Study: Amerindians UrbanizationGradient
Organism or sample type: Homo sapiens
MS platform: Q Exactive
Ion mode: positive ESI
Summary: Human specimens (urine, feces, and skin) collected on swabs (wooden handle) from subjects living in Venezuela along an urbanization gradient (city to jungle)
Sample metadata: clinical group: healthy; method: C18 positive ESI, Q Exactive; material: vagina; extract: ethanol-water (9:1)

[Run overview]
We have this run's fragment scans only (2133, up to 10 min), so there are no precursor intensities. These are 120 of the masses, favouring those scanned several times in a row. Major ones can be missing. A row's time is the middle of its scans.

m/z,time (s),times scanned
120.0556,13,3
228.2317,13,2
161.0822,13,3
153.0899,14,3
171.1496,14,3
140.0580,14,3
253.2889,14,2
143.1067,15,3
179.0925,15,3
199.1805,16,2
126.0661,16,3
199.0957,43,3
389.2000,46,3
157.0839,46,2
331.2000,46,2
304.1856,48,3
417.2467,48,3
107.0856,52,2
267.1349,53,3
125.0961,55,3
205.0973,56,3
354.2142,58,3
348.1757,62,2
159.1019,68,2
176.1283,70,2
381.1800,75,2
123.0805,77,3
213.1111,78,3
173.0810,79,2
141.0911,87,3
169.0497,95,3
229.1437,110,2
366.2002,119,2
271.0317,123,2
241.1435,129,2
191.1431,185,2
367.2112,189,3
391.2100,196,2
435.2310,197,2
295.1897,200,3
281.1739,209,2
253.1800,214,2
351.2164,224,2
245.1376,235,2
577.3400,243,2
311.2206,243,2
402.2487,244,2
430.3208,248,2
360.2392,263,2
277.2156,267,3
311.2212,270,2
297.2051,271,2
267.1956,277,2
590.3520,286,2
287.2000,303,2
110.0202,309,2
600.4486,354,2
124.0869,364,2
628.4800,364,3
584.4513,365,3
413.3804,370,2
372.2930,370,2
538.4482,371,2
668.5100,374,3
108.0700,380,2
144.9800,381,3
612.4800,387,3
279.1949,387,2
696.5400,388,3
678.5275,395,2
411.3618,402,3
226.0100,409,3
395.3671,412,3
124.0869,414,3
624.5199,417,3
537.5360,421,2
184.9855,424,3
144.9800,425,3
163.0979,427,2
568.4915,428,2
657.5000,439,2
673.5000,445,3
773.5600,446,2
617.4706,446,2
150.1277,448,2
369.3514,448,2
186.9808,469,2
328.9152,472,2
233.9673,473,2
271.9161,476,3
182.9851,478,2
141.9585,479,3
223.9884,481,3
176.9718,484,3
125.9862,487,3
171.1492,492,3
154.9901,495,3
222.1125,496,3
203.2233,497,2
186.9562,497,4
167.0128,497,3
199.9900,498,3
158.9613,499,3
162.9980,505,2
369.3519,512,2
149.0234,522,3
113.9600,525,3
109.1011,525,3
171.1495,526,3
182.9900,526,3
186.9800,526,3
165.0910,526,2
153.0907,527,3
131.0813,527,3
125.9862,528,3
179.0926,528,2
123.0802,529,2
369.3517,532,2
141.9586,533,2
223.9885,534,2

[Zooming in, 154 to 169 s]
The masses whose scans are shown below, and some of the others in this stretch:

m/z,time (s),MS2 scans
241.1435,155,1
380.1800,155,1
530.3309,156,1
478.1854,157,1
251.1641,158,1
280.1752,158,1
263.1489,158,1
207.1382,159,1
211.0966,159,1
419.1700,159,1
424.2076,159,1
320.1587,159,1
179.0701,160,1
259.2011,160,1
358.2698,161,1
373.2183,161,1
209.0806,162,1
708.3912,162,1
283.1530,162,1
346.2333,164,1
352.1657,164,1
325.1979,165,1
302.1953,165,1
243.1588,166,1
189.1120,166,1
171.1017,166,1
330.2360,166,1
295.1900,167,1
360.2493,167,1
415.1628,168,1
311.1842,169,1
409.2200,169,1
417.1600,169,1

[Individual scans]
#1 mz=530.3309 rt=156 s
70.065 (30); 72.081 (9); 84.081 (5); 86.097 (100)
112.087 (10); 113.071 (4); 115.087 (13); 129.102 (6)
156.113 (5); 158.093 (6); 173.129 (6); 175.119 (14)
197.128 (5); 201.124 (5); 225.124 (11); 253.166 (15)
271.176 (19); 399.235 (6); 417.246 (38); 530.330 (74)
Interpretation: C23H44N7O7+; most likely C23H43N7O7 as [M+H]+. No structure assigned.
Annotated peaks: 530.330 C23H44N7O7+ precursor; 417.246 C17H33N6O6+; 399.235 C17H31N6O5+; 271.176 C12H23N4O3+; 225.124 C11H17N2O3+; 201.124 C9H17N2O3+; 197.128 C10H17N2O2+; 175.119 C6H15N4O2+; 173.129 C8H17N2O2+; 158.093 C6H12N3O2+; 156.113 C7H14N3O+; 129.102 C6H13N2O+; 115.087 C5H11N2O+; 113.071 C5H9N2O+; 112.087 C5H10N3+; 86.097 C5H12N+; 84.081 C5H10N+; 72.081 C4H10N+; 70.065 C4H8N+

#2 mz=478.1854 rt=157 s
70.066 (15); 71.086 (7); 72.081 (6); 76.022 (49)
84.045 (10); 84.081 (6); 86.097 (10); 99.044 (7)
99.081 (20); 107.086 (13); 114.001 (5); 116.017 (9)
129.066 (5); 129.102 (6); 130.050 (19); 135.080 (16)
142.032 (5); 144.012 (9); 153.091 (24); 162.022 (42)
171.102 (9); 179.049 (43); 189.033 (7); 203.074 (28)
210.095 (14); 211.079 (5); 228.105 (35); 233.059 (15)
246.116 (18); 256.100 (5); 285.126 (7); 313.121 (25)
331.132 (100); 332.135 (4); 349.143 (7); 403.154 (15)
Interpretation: C19H32N3O9S+; most likely C19H31N3O9S as [M+H]+. No structure assigned. Class: Carboxylic acids and derivatives.
Annotated peaks: 403.154 C17H27N2O7S+ loss of C2H5NO2; 349.143 C14H25N2O6S+; 331.132 C14H23N2O5S+; 313.121 C14H21N2O4S+; 285.126 C13H21N2O3S+; 256.100 C12H18NO3S+; 246.116 C11H20NO3S+; 228.105 C11H18NO2S+; 211.079 C11H15O2S+; 210.095 C11H16NOS+; 203.074 C9H15O3S+; 171.102 C9H15O3+; 162.022 C5H8NO3S+; 153.091 C9H13O2+; 144.012 C5H6NO2S+; 142.032 C6H8NOS+; 135.080 C9H11O+; 130.050 C5H8NO3+; 129.102 C6H13N2O+; 129.066 C5H9N2O2+; 116.017 C4H6NOS+; 114.001 C4H4NOS+; 107.086 C8H11+; 99.081 C6H11O+; 99.044 C5H7O2+; 86.097 C5H12N+; 84.081 C5H10N+; 84.045 C4H6NO+; 76.022 C2H6NS+; 72.081 C4H10N+; 71.086 C5H11+; 70.066 C4H8N+
Chance of each structure for C19H31N3O9S [M+H]+: CCCCCC(=O)C(CC(=O)O)SCC(NC(=O)CCC(N)C(=O)O)C(=O)NCC(=O)O (in silico): 5%; NC(CCC(=O)NC(CSC1CC(=O)OC1CCCCCO)C(=O)NCC(=O)O)C(=O)O (in silico): 4%; CCCCCC(=O)CC(SCC(NC(=O)CCC(N)C(=O)O)C(=O)NCC(=O)O)C(=O)O (in silico): 3%; not listed: 88%

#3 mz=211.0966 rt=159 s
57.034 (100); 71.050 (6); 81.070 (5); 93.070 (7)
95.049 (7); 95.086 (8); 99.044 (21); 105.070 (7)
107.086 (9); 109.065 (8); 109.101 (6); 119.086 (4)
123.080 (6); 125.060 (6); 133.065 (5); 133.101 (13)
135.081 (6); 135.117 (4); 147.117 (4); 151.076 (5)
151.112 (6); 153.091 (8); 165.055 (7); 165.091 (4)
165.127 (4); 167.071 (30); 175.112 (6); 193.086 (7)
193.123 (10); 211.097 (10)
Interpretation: Composition C11H15O4+; not identified further.
Annotated peaks: 211.097 C11H15O4+ precursor; 193.086 C11H13O3+ loss of H2O; 167.071 C9H11O3+ loss of C2H4O; 165.091 C10H13O2+ loss of CH2O2; 165.055 C9H9O3+ loss of C2H6O; 153.091 C9H13O2+ loss of C2H2O2; 151.076 C9H11O2+ loss of C2H4O2; 135.081 C9H11O+ loss of C2H4O3; 133.065 C9H9O+ loss of C2H6O3; 125.060 C7H9O2+ loss of C4H6O2; 119.086 C9H11+ loss of C2H4O4; 109.101 C8H13+; 109.065 C7H9O+; 107.086 C8H11+; 105.070 C8H9+; 99.044 C5H7O2+; 95.086 C7H11+; 95.049 C6H7O+; 93.070 C7H9+; 81.070 C6H9+; 71.050 C4H7O+; 57.034 C3H5O+

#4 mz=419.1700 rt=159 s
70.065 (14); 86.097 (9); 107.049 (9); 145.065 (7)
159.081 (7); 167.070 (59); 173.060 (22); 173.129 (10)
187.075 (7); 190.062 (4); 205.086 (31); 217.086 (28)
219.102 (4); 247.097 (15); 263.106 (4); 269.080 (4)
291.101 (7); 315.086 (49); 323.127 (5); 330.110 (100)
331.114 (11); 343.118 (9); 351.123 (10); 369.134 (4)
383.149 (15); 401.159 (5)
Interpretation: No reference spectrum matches. No formula scored well. Losses from the precursor: 2 H2O to 383.149. By mass alone: 86.097 C5H12N+, 70.065 C4H8N+.

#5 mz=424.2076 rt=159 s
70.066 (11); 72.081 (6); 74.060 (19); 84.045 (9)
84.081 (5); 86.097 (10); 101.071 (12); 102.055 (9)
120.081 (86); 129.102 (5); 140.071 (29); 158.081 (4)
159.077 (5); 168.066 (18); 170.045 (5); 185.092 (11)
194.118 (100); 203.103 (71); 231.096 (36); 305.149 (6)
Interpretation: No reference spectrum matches. Candidate ion formulas, none certain: C20H30N3O7+ 0.29. By mass alone: 120.081 C8H10N+, 102.055 C4H8NO2+, 101.071 C4H9N2O+, 86.097 C5H12N+, 84.045 C4H6NO+, 74.060 C3H8NO+, 72.081 C4H10N+, 70.066 C4H8N+.

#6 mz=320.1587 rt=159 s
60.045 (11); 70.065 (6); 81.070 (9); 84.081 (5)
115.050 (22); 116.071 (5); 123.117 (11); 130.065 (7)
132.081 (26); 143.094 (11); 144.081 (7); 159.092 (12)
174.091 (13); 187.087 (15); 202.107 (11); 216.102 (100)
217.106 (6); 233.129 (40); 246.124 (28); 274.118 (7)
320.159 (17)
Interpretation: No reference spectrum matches. Candidate ion formulas, none certain: C16H22N3O4+ 0.58. If right, neutral C16H21N3O4, [M+H]+. If C16H22N3O4+: assigned product ions: 274.118 C14H16N3O3+, 246.124 C13H16N3O2+, 233.129 C13H17N2O2+, 216.102 C13H14NO2+, 202.107 C9H16NO4+, 187.087 C11H11N2O+, 174.091 C11H12NO+, 159.092 C10H11N2+, 144.081 C10H10N+, 132.081 C9H10N+, 130.065 C9H8N+, 123.117 C9H15+, 116.071 C5H10NO2+, 115.050 C4H7N2O2+, 84.081 C5H10N+, 81.070 C6H9+, 70.065 C4H8N+, 60.045 C2H6NO+.

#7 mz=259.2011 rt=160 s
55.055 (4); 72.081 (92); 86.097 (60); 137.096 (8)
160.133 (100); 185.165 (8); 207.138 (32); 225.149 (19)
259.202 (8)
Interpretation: C13H27N2O3+; most likely C13H26N2O3 as [M+H]+. No structure assigned. Class: Carboxylic acids and derivatives.
Annotated peaks: 259.202 C13H27N2O3+ precursor; 185.165 C10H21N2O+ loss of C3H6O2; 160.133 C8H18NO2+ loss of C5H9NO; 137.096 C9H13O+; 86.097 C5H12N+; 72.081 C4H10N+; 55.055 C4H7+
Chance of each structure for C13H26N2O3 [M+H]+: CCOC(=O)C(NC(=O)C(N)C(C)C)C(C)CC (in silico): 13%; not listed: 87%

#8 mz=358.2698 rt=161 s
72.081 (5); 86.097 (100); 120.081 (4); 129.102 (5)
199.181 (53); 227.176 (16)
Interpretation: C18H36N3O4+; most likely C18H35N3O4 as [M+H]+. No structure assigned.
Annotated peaks: 227.176 C12H23N2O2+; 199.181 C11H23N2O+; 129.102 C6H13N2O+; 120.081 C8H10N+; 86.097 C5H12N+; 72.081 C4H10N+
Chance of each structure for C18H35N3O4 [M+H]+: Leu-leu-leu, CC(C)CC(N)C(=O)NC(CC(C)C)C(=O)NC(CC(C)C)C(=O)O: 15%; Ile-Ile-Ile, CCC(C)C(N)C(=O)NC(C(=O)NC(C(=O)O)C(C)CC)C(C)CC: 4%; not listed: 81%

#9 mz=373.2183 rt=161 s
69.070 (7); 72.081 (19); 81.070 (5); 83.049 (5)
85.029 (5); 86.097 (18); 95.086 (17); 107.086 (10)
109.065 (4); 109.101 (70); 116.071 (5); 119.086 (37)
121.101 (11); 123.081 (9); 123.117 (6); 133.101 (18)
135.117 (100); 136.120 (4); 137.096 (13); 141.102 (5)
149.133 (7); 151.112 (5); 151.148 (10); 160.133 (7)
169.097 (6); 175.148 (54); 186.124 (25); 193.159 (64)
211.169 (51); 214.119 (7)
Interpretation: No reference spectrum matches. No formula scored well. By mass alone: 151.148 C11H19+, 149.133 C11H17+, 135.117 C10H15+, 123.117 C9H15+, 119.086 C9H11+, 109.101 C8H13+, 107.086 C8H11+, 95.086 C7H11+, 86.097 C5H12N+, 85.029 C4H5O2+, 72.081 C4H10N+, 69.070 C5H9+.

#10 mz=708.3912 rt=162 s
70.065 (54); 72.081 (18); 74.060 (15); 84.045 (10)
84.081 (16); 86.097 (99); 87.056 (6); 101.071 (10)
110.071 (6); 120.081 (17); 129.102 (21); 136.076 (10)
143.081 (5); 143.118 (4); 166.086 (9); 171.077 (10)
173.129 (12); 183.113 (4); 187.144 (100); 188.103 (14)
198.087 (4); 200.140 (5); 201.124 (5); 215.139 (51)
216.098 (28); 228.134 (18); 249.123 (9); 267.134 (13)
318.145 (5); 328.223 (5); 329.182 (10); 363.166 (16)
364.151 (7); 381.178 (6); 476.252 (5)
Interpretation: C33H54N7O10+; most likely C33H53N7O10 as [M+H]+. No structure assigned. Class: Carboxylic acids and derivatives.
Annotated peaks: 328.223 C16H30N3O4+; 267.134 C13H19N2O4+; 249.123 C13H17N2O3+; 228.134 C10H18N3O3+; 215.139 C10H19N2O3+; 201.124 C9H17N2O3+; 200.140 C9H18N3O2+; 198.087 C8H12N3O3+; 188.103 C7H14N3O3+; 187.144 C9H19N2O2+; 183.113 C9H15N2O2+; 173.129 C8H17N2O2+; 171.077 C7H11N2O3+; 166.086 C9H12NO2+; 143.118 C7H15N2O+; 143.081 C6H11N2O2+; 136.076 C8H10NO+; 129.102 C6H13N2O+; 120.081 C8H10N+; 110.071 C5H8N3+; 101.071 C4H9N2O+; 87.056 C3H7N2O+; 86.097 C5H12N+; 84.081 C5H10N+; 84.045 C4H6NO+; 74.060 C3H8NO+; 72.081 C4H10N+; 70.065 C4H8N+

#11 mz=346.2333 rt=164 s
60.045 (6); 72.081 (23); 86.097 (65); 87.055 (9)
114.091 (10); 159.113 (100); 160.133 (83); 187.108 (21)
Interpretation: C16H32N3O5+; most likely C16H31N3O5 as [M+H]+. No structure assigned. Class: Polypeptides.
Annotated peaks: 187.108 C8H15N2O3+; 160.133 C8H18NO2+; 159.113 C7H15N2O2+; 114.091 C6H12NO+; 87.055 C3H7N2O+; 86.097 C5H12N+; 72.081 C4H10N+; 60.045 C2H6NO+
Chance of each structure for C16H31N3O5 [M+H]+: CCOC(=O)C(CC(C)C)NC(=O)C(NC(=O)C(N)CO)C(C)C (in silico): 7%; CCOC(=O)C(NC(=O)C(NC(=O)C(N)CO)C(C)C)C(C)CC (in silico): 6%; not listed: 87%

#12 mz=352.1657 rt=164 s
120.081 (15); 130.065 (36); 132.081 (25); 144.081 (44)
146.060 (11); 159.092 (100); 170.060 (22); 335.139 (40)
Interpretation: Neutral formula C20H21N3O3 ([M+H]+); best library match Trp-Phe, SMILES NC(Cc1c[nH]c2ccccc12)C(=O)NC(Cc1ccccc1)C(=O)O. Class: Carboxylic acids and derivatives.
Annotated peaks: 335.139 C20H19N2O3+ loss of NH3; 170.060 C11H8NO+; 159.092 C10H11N2+ tryptophan immonium; 146.060 C9H8NO+; 144.081 C10H10N+; 132.081 C9H10N+ (*Cc1c[nH]c2ccccc12); 130.065 C9H8N+ indolylmethyl (quinolinium); 120.081 C8H10N+ phenylalanine immonium

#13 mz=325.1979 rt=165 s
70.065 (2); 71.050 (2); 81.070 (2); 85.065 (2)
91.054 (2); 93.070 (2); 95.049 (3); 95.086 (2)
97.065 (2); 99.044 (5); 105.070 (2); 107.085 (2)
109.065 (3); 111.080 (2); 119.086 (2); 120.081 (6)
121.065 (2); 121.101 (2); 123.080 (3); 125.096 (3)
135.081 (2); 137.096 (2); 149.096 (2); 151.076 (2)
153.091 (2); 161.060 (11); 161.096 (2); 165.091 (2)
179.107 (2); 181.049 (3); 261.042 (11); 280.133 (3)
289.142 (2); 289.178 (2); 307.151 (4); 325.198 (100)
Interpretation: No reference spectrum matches. No formula scored well. Losses from the precursor: 2 H2O to 289.178. By mass alone: 120.081 C8H10N+, 119.086 C9H11+, 107.085 C8H11+, 105.070 C8H9+, 97.065 C6H9O+, 95.086 C7H11+, 93.070 C7H9+, 91.054 C7H7+, 81.070 C6H9+, 71.050 C4H7O+, 70.065 C4H8N+.

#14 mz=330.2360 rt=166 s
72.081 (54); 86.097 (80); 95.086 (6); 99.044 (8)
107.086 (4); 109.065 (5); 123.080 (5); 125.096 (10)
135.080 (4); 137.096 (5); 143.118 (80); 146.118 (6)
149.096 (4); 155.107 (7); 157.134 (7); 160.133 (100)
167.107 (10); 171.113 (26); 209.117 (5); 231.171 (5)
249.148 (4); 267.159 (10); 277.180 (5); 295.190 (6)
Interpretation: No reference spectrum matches. No formula scored well. By mass alone: 95.086 C7H11+, 86.097 C5H12N+, 72.081 C4H10N+.

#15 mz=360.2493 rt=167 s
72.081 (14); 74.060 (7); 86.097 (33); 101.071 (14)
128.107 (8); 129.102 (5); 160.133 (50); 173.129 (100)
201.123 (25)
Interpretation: C17H34N3O5+; most likely C17H33N3O5 as [M+H]+. No structure assigned. Class: Polypeptides.
Annotated peaks: 201.123 C9H17N2O3+; 173.129 C8H17N2O2+; 160.133 C8H18NO2+; 129.102 C6H13N2O+; 128.107 C7H14NO+; 101.071 C4H9N2O+; 86.097 C5H12N+; 74.060 C3H8NO+; 72.081 C4H10N+

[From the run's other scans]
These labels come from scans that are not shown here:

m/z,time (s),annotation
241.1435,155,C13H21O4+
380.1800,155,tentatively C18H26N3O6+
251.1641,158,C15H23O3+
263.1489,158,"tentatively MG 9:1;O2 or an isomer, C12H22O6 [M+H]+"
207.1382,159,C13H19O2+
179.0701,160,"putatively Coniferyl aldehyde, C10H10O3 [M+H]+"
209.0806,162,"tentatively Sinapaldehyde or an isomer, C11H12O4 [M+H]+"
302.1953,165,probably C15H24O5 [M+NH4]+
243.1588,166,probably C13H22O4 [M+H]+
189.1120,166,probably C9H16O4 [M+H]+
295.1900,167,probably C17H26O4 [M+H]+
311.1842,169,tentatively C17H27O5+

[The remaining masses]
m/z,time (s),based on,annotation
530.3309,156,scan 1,probably C23H43N7O7 [M+H]+
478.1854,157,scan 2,probably C19H31N3O9S [M+H]+
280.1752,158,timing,probably [M+NH4]+ of the molecule that gives 263.1489 (tentatively MG 9:1;O2 or an isomer)
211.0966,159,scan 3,C11H15O4+
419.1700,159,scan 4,not assigned
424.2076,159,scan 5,not assigned
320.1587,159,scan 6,not assigned
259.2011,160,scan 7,probably C13H26N2O3 [M+H]+
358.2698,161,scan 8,probably C18H35N3O4 [M+H]+
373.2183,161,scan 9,not assigned
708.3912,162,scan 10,probably C33H53N7O10 [M+H]+
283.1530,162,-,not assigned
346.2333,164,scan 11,probably C16H31N3O5 [M+H]+
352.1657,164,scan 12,"putatively Trp-Phe, C20H21N3O3 [M+H]+"
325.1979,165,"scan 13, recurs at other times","not assigned (perhaps background, or a peak's tail)"
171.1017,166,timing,probably [M+H-H2O]+ of the molecule that gives 189.1120 (C9H16O4)
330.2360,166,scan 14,not assigned
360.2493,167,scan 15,probably C17H33N3O5 [M+H]+
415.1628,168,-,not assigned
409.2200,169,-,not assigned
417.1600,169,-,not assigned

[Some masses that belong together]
- At 158 s, 2 masses probably come from one molecule, tentatively MG 9:1;O2 or an isomer (C12H22O6): 263.1489 [M+H]+ and 280.1752 [M+NH4]+.
- At 166 s, 2 masses probably come from one molecule, C9H16O4: 189.1120 [M+H]+ and 171.1017 [M+H-H2O]+.